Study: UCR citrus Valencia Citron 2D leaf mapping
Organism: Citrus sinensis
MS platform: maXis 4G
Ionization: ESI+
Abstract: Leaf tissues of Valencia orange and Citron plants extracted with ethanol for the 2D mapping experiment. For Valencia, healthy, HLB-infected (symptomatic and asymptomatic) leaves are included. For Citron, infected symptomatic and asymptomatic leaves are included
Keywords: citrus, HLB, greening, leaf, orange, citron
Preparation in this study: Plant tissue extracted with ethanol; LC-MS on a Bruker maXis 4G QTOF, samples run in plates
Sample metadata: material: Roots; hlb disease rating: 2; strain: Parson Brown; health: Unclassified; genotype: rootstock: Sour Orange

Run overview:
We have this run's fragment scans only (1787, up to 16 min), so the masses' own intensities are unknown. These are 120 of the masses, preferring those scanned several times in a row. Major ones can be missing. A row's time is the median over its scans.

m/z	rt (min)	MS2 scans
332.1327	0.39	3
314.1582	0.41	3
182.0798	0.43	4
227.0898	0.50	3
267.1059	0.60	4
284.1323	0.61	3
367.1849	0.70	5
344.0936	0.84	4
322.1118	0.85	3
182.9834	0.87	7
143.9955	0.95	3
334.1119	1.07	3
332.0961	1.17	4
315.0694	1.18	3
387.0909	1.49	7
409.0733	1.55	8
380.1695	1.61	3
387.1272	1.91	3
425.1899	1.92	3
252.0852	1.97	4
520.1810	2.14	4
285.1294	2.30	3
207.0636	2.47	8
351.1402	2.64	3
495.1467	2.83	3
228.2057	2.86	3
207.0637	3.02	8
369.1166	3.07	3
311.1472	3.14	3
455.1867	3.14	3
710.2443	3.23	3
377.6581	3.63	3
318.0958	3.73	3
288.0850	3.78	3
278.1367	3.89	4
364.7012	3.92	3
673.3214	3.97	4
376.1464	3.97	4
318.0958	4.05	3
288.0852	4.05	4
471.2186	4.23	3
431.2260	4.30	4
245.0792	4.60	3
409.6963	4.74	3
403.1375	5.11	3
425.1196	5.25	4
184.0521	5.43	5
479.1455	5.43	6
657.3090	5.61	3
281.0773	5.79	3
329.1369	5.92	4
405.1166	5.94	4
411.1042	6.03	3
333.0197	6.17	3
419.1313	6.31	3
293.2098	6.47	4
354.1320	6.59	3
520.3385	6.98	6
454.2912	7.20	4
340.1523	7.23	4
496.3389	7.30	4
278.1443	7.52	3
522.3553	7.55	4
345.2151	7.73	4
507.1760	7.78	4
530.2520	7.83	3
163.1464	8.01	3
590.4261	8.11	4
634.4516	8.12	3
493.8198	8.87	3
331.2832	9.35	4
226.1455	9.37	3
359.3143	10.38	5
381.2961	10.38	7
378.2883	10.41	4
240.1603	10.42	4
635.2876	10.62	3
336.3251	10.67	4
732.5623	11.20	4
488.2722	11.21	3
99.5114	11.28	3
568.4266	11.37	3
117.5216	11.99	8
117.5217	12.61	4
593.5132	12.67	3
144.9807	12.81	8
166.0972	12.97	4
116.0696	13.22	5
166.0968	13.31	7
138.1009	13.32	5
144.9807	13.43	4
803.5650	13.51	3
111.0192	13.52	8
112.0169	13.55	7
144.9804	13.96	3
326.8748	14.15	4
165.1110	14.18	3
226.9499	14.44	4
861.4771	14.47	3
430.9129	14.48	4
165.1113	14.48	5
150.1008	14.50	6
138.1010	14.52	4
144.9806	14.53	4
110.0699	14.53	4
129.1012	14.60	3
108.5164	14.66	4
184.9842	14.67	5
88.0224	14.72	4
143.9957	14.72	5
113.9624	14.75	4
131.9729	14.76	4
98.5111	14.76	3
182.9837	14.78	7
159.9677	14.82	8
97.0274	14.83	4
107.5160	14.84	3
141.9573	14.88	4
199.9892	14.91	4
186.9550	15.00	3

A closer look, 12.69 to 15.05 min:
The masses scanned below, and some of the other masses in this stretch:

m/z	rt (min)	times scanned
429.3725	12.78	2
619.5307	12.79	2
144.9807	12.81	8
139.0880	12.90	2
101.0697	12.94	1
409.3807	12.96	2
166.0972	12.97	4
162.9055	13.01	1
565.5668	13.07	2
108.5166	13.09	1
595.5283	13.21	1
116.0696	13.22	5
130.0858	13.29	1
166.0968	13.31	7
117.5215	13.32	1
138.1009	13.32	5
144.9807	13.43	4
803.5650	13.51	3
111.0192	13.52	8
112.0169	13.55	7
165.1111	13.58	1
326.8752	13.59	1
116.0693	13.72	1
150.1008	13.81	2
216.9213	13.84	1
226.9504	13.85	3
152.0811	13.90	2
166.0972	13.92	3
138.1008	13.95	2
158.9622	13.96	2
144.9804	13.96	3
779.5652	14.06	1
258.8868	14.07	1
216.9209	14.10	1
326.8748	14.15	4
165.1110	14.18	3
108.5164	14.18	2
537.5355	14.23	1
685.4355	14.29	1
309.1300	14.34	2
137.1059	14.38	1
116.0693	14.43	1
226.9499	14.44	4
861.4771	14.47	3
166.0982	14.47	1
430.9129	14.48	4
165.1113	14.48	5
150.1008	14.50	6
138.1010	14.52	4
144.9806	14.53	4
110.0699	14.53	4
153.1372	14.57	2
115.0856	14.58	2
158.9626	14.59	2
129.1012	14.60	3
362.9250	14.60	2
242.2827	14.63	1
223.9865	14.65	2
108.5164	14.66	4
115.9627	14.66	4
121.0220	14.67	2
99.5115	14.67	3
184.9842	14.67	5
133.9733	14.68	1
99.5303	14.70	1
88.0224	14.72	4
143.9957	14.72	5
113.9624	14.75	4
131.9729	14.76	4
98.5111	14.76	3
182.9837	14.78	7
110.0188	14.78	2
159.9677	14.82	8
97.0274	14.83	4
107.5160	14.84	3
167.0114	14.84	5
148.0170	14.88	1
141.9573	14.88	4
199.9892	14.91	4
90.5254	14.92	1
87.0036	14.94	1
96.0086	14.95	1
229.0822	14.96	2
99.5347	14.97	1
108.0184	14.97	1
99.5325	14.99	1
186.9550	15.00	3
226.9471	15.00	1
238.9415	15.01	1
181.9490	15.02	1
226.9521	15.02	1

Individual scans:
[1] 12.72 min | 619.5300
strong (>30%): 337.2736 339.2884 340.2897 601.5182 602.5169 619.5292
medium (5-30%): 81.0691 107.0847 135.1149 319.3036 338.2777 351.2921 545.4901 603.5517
C39H71O5+; most likely C39H70O5 as [M+H]+. No structure assigned. (p = 0.98). Class: Glycerolipids.
Peak assignments: 81.0691 C6H9+; 107.0847 C8H11+; 135.1149 C10H15+; 337.2736 C21H37O3+; 339.2884 C21H39O3+; 545.4901 C36H65O3+; 601.5182 C39H69O4+; 619.5292 C39H71O5+ (precursor)

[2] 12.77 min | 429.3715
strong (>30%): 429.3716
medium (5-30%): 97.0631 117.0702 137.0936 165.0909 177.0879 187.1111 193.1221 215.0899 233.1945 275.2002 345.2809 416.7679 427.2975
Composition C29H49O2+; not identified further. A better scan would help confirm this.

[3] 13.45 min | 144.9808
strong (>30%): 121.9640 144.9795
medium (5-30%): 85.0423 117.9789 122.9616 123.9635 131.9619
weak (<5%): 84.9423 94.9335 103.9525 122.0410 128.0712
Reads as inorganic or metal-containing ion. (p = 0.80)

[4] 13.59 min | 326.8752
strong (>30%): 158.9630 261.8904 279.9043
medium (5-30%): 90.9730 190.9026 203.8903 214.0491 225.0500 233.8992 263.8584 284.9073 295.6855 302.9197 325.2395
Reads as inorganic or metal-containing ion. A better scan would help confirm this. (p = 0.78)

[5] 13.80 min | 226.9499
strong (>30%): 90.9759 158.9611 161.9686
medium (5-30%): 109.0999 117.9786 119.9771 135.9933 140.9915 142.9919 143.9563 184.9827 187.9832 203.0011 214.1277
Reads as salt cluster ion. A better scan would help confirm this. (p = 0.77)

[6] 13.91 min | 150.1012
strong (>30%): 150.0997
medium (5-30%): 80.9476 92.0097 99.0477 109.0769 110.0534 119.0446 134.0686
Best ion formula, uncertain: C8H12N3+. A better scan would help confirm this.

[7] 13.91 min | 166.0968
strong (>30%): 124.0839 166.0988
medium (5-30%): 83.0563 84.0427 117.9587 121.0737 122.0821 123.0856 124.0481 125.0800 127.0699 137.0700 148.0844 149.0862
Precursor loses H2O to 148.0844, C3H6 to 124.0481, CH3NO to 121.0737.

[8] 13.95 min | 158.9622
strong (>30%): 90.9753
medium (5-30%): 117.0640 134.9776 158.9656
Reads as salt cluster ion. A better scan would help confirm this. (p = 0.94)

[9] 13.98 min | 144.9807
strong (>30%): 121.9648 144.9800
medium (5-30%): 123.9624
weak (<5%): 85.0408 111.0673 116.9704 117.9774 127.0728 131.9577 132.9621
Reads as inorganic or metal-containing ion. (p = 0.80)

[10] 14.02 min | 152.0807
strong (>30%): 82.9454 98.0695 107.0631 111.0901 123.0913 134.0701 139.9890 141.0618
Best ion formula, uncertain: C7H10N3O+. A better scan would help confirm this.

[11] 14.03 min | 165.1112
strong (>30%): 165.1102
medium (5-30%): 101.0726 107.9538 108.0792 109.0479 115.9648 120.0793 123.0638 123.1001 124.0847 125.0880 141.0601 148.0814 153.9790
Precursor loses C2H2O to 123.1001, C3H6 to 123.0638, C4H8 to 109.0479.

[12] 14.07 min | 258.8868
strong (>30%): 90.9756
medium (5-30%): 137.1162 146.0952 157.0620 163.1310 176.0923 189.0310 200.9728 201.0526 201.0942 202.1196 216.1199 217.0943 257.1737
Reads as salt cluster ion (CH5O4Cl2Na3K+). A better scan would help confirm this. (p = 0.93)

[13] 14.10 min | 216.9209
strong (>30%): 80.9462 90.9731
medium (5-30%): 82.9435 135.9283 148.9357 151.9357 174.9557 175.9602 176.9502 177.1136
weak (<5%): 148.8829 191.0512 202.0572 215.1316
Reads as salt cluster ion (C2O2ClF3Na3+). A better scan would help confirm this. (p = 0.94)

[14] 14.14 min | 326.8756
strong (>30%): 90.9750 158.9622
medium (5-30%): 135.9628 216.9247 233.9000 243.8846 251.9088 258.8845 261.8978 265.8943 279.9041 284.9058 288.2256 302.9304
Reads as inorganic or metal-containing ion. A better scan would help confirm this. (p = 0.76)

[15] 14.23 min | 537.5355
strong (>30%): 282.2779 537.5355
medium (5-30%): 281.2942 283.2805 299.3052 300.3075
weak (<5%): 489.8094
[M+H]+ of C34H68N2O2; a weak lead is N-[2-(hexadecanoylamino)ethyl]hexadecanamide, CCCCCCCCCCCCCCCC(=O)NCCNC(=O)CCCCCCCCCCCCCCC or something close to it. (p = 0.68).
Peak assignments: 281.2942 C18H37N2+; 282.2779 C18H36NO+; 299.3052 C18H39N2O+; 537.5355 C34H69N2O2+ (precursor)

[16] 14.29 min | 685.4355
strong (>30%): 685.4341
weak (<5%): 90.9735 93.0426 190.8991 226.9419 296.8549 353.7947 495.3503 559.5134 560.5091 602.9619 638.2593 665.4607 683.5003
Best ion formula, uncertain: C42H63NaO4P+. This ion alone may not settle the call.

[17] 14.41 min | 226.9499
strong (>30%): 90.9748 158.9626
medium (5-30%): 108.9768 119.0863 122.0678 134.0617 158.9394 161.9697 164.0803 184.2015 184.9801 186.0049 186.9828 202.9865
Reads as salt cluster ion. A better scan would help confirm this. (p = 0.77)

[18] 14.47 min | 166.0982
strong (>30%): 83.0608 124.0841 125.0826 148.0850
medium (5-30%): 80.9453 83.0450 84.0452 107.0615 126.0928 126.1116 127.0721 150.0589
Best ion formula, uncertain: C8H12N3O+. A better scan would help confirm this.

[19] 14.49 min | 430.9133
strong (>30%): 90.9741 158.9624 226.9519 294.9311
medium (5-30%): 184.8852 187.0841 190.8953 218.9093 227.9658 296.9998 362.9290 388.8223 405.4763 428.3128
Reads as salt cluster ion. A better scan would help confirm this. (p = 0.78)

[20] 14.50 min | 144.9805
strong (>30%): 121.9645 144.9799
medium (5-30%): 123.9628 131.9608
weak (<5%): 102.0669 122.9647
Reads as inorganic or metal-containing ion. (p = 0.80)

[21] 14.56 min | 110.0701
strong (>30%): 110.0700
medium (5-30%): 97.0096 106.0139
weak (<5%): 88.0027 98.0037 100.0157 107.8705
Composition C5H8N3+; not identified further. A better scan would help confirm this.

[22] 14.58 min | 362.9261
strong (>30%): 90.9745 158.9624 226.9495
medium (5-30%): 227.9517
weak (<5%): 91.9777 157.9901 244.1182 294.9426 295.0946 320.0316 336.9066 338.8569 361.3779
Reads as salt cluster ion. (p = 0.80)

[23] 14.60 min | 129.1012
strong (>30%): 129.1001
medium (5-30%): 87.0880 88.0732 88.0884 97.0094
Composition C6H13N2O+; not identified further. A better scan would help confirm this.

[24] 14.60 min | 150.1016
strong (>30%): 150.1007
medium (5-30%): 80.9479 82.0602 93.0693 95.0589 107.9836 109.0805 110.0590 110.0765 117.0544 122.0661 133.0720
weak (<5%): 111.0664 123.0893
Composition C8H12N3+; not identified further. A better scan would help confirm this.

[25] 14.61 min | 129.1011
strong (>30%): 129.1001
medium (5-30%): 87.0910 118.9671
C6H13N2O+; most likely C6H12N2O as [M+H]+. No structure assigned. (p = 0.92).
Peak assignments: 87.0910 C4H11N2+; 129.1001 C6H13N2O+ (precursor)

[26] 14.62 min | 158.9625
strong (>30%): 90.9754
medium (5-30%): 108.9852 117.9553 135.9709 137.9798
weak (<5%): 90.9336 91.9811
Reads as salt cluster ion. (p = 0.97)

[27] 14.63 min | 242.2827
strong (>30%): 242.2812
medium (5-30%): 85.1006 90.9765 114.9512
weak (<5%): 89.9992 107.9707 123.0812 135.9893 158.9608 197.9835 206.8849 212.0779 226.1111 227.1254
Best ion formula, uncertain: C16H36N+. A better scan would help confirm this.

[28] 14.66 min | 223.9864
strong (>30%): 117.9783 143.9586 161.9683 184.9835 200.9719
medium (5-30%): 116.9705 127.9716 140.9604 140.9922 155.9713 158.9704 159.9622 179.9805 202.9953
Reads as inorganic or metal-containing ion. (p = 0.80)

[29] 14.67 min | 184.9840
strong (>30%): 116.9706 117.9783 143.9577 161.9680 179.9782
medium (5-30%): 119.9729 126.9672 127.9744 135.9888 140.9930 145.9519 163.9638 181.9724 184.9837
Reads as inorganic or metal-containing ion. (p = 0.80)

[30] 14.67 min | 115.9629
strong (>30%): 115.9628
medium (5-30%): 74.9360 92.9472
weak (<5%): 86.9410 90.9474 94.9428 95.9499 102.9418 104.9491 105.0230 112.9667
Reads as inorganic or metal-containing ion. (p = 0.80)

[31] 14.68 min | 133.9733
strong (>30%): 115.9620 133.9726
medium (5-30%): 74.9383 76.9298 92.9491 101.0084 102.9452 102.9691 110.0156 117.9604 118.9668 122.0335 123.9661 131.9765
Reads as inorganic or metal-containing ion. (p = 0.80)

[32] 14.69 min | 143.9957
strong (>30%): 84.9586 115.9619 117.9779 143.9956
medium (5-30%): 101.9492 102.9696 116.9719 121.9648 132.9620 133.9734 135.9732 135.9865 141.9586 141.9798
Reads as inorganic or metal-containing ion. (p = 0.80)

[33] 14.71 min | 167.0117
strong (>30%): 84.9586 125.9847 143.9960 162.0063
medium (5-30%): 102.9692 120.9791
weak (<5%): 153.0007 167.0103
Reads as inorganic or metal-containing ion. (p = 0.80)

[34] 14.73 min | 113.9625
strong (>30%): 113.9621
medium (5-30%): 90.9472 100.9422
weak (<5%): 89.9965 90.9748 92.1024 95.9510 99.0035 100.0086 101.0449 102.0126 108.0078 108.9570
Reads as inorganic or metal-containing ion. A better scan would help confirm this. (p = 0.76)

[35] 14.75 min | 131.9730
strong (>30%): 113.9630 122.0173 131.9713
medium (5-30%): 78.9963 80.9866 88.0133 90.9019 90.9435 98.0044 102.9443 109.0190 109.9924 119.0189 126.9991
Reads as iron adduct ion (FeC2H6NO2+). (p = 0.97)

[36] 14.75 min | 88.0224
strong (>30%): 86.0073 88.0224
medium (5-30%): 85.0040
Composition C3H6NS+; not identified further. A better scan would help confirm this.

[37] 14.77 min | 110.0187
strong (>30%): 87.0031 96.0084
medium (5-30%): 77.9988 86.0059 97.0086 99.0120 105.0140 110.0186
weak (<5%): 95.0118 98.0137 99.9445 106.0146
Reads as inorganic or metal-containing ion. (p = 0.81)

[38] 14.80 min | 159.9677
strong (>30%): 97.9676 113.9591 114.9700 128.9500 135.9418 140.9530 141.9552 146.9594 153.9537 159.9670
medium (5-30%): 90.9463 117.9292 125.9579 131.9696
Reads as inorganic or metal-containing ion. (p = 0.80)

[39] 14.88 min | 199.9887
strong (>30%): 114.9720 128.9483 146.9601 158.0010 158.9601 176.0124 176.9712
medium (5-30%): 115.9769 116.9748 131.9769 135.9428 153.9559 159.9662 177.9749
Reads as inorganic or metal-containing ion. (p = 0.80)

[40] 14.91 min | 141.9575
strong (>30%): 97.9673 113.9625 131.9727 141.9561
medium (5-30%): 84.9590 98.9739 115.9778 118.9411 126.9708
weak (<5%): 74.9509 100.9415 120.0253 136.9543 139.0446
Reads as inorganic or metal-containing ion. (p = 0.80)

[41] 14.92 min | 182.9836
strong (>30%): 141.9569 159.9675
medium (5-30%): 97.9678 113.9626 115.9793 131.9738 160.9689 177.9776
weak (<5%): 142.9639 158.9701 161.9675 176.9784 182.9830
Reads as inorganic or metal-containing ion. (p = 0.80)

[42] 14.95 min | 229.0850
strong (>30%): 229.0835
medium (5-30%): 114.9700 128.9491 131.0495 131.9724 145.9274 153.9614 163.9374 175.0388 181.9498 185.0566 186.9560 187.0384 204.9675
Best ion formula, uncertain: C14H13O3+.

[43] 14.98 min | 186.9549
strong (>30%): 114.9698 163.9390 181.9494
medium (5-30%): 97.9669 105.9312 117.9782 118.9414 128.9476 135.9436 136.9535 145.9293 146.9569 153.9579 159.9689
Reads as inorganic or metal-containing ion. (p = 0.80)

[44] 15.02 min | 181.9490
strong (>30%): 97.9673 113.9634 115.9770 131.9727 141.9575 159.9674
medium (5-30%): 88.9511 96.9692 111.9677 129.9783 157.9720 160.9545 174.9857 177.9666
Reads as inorganic or metal-containing ion. (p = 0.80)

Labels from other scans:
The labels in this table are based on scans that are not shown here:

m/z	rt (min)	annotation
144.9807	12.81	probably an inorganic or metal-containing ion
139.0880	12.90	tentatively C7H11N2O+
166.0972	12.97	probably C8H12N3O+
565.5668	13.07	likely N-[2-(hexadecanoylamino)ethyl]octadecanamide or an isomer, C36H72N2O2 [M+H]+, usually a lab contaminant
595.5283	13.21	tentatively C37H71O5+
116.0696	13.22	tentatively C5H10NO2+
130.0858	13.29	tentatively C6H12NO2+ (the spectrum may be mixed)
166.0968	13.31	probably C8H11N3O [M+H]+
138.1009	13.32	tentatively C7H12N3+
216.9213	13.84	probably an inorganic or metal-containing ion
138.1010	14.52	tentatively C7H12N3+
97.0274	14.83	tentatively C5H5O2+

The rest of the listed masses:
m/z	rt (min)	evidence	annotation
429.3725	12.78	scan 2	probably C29H49O2+
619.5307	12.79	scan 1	probably C39H70O5 [M+H]+
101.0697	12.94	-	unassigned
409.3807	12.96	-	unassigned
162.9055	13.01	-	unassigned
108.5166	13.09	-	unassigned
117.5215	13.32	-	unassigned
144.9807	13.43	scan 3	probably an inorganic or metal-containing ion
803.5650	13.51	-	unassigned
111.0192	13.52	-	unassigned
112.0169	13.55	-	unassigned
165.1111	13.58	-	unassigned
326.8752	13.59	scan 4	probably an inorganic or metal-containing ion
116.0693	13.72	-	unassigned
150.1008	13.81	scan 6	tentatively C8H12N3+
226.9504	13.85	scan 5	probably a salt cluster ion
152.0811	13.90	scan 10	tentatively C7H10N3O+
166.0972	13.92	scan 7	unassigned
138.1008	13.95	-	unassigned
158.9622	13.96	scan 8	probably a salt cluster ion
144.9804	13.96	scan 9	probably an inorganic or metal-containing ion
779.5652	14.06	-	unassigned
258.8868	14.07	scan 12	probably a salt cluster ion
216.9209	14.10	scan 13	probably a salt cluster ion
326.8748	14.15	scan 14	probably an inorganic or metal-containing ion
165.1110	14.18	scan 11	unassigned
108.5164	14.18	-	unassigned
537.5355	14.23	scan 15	tentatively N-[2-(hexadecanoylamino)ethyl]hexadecanamide or an isomer, C34H68N2O2 [M+H]+, usually a lab contaminant
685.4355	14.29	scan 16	tentatively C42H63NaO4P+
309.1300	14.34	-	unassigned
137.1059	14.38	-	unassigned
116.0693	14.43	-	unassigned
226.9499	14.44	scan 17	probably a salt cluster ion
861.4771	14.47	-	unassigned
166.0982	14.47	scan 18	tentatively C8H12N3O+
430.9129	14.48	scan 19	probably a salt cluster ion
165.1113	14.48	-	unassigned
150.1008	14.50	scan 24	probably C8H12N3+
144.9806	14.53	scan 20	probably an inorganic or metal-containing ion
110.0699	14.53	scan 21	probably C5H8N3+
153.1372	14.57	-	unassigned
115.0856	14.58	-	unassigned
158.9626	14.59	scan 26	probably a salt cluster ion
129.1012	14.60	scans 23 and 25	probably C6H12N2O [M+H]+
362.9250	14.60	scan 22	probably a salt cluster ion
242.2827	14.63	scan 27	tentatively C16H36N+
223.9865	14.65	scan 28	probably an inorganic or metal-containing ion
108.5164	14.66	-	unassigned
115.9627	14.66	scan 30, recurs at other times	probably an inorganic or metal-containing ion (perhaps background, or a peak's tail)
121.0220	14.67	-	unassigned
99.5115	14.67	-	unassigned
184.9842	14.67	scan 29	probably an inorganic or metal-containing ion
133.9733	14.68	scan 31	probably an inorganic or metal-containing ion
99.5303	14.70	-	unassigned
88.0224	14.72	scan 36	probably C3H6NS+
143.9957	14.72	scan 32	probably an inorganic or metal-containing ion
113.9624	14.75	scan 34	probably an inorganic or metal-containing ion
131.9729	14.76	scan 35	probably an iron adduct ion
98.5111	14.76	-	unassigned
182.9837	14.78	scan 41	probably an inorganic or metal-containing ion
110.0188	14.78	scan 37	probably an inorganic or metal-containing ion
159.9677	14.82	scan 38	probably an inorganic or metal-containing ion
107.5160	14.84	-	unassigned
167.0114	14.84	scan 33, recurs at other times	probably an inorganic or metal-containing ion (perhaps background, or a peak's tail)
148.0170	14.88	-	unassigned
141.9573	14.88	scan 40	probably an inorganic or metal-containing ion
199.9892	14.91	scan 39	probably an inorganic or metal-containing ion
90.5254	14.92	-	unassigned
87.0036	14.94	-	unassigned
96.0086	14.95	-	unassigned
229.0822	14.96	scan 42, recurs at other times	tentatively C14H13O3+ (perhaps background, or a peak's tail)
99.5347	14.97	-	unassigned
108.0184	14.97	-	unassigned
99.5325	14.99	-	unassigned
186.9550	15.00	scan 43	probably an inorganic or metal-containing ion
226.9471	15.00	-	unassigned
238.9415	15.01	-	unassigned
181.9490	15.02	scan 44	probably an inorganic or metal-containing ion
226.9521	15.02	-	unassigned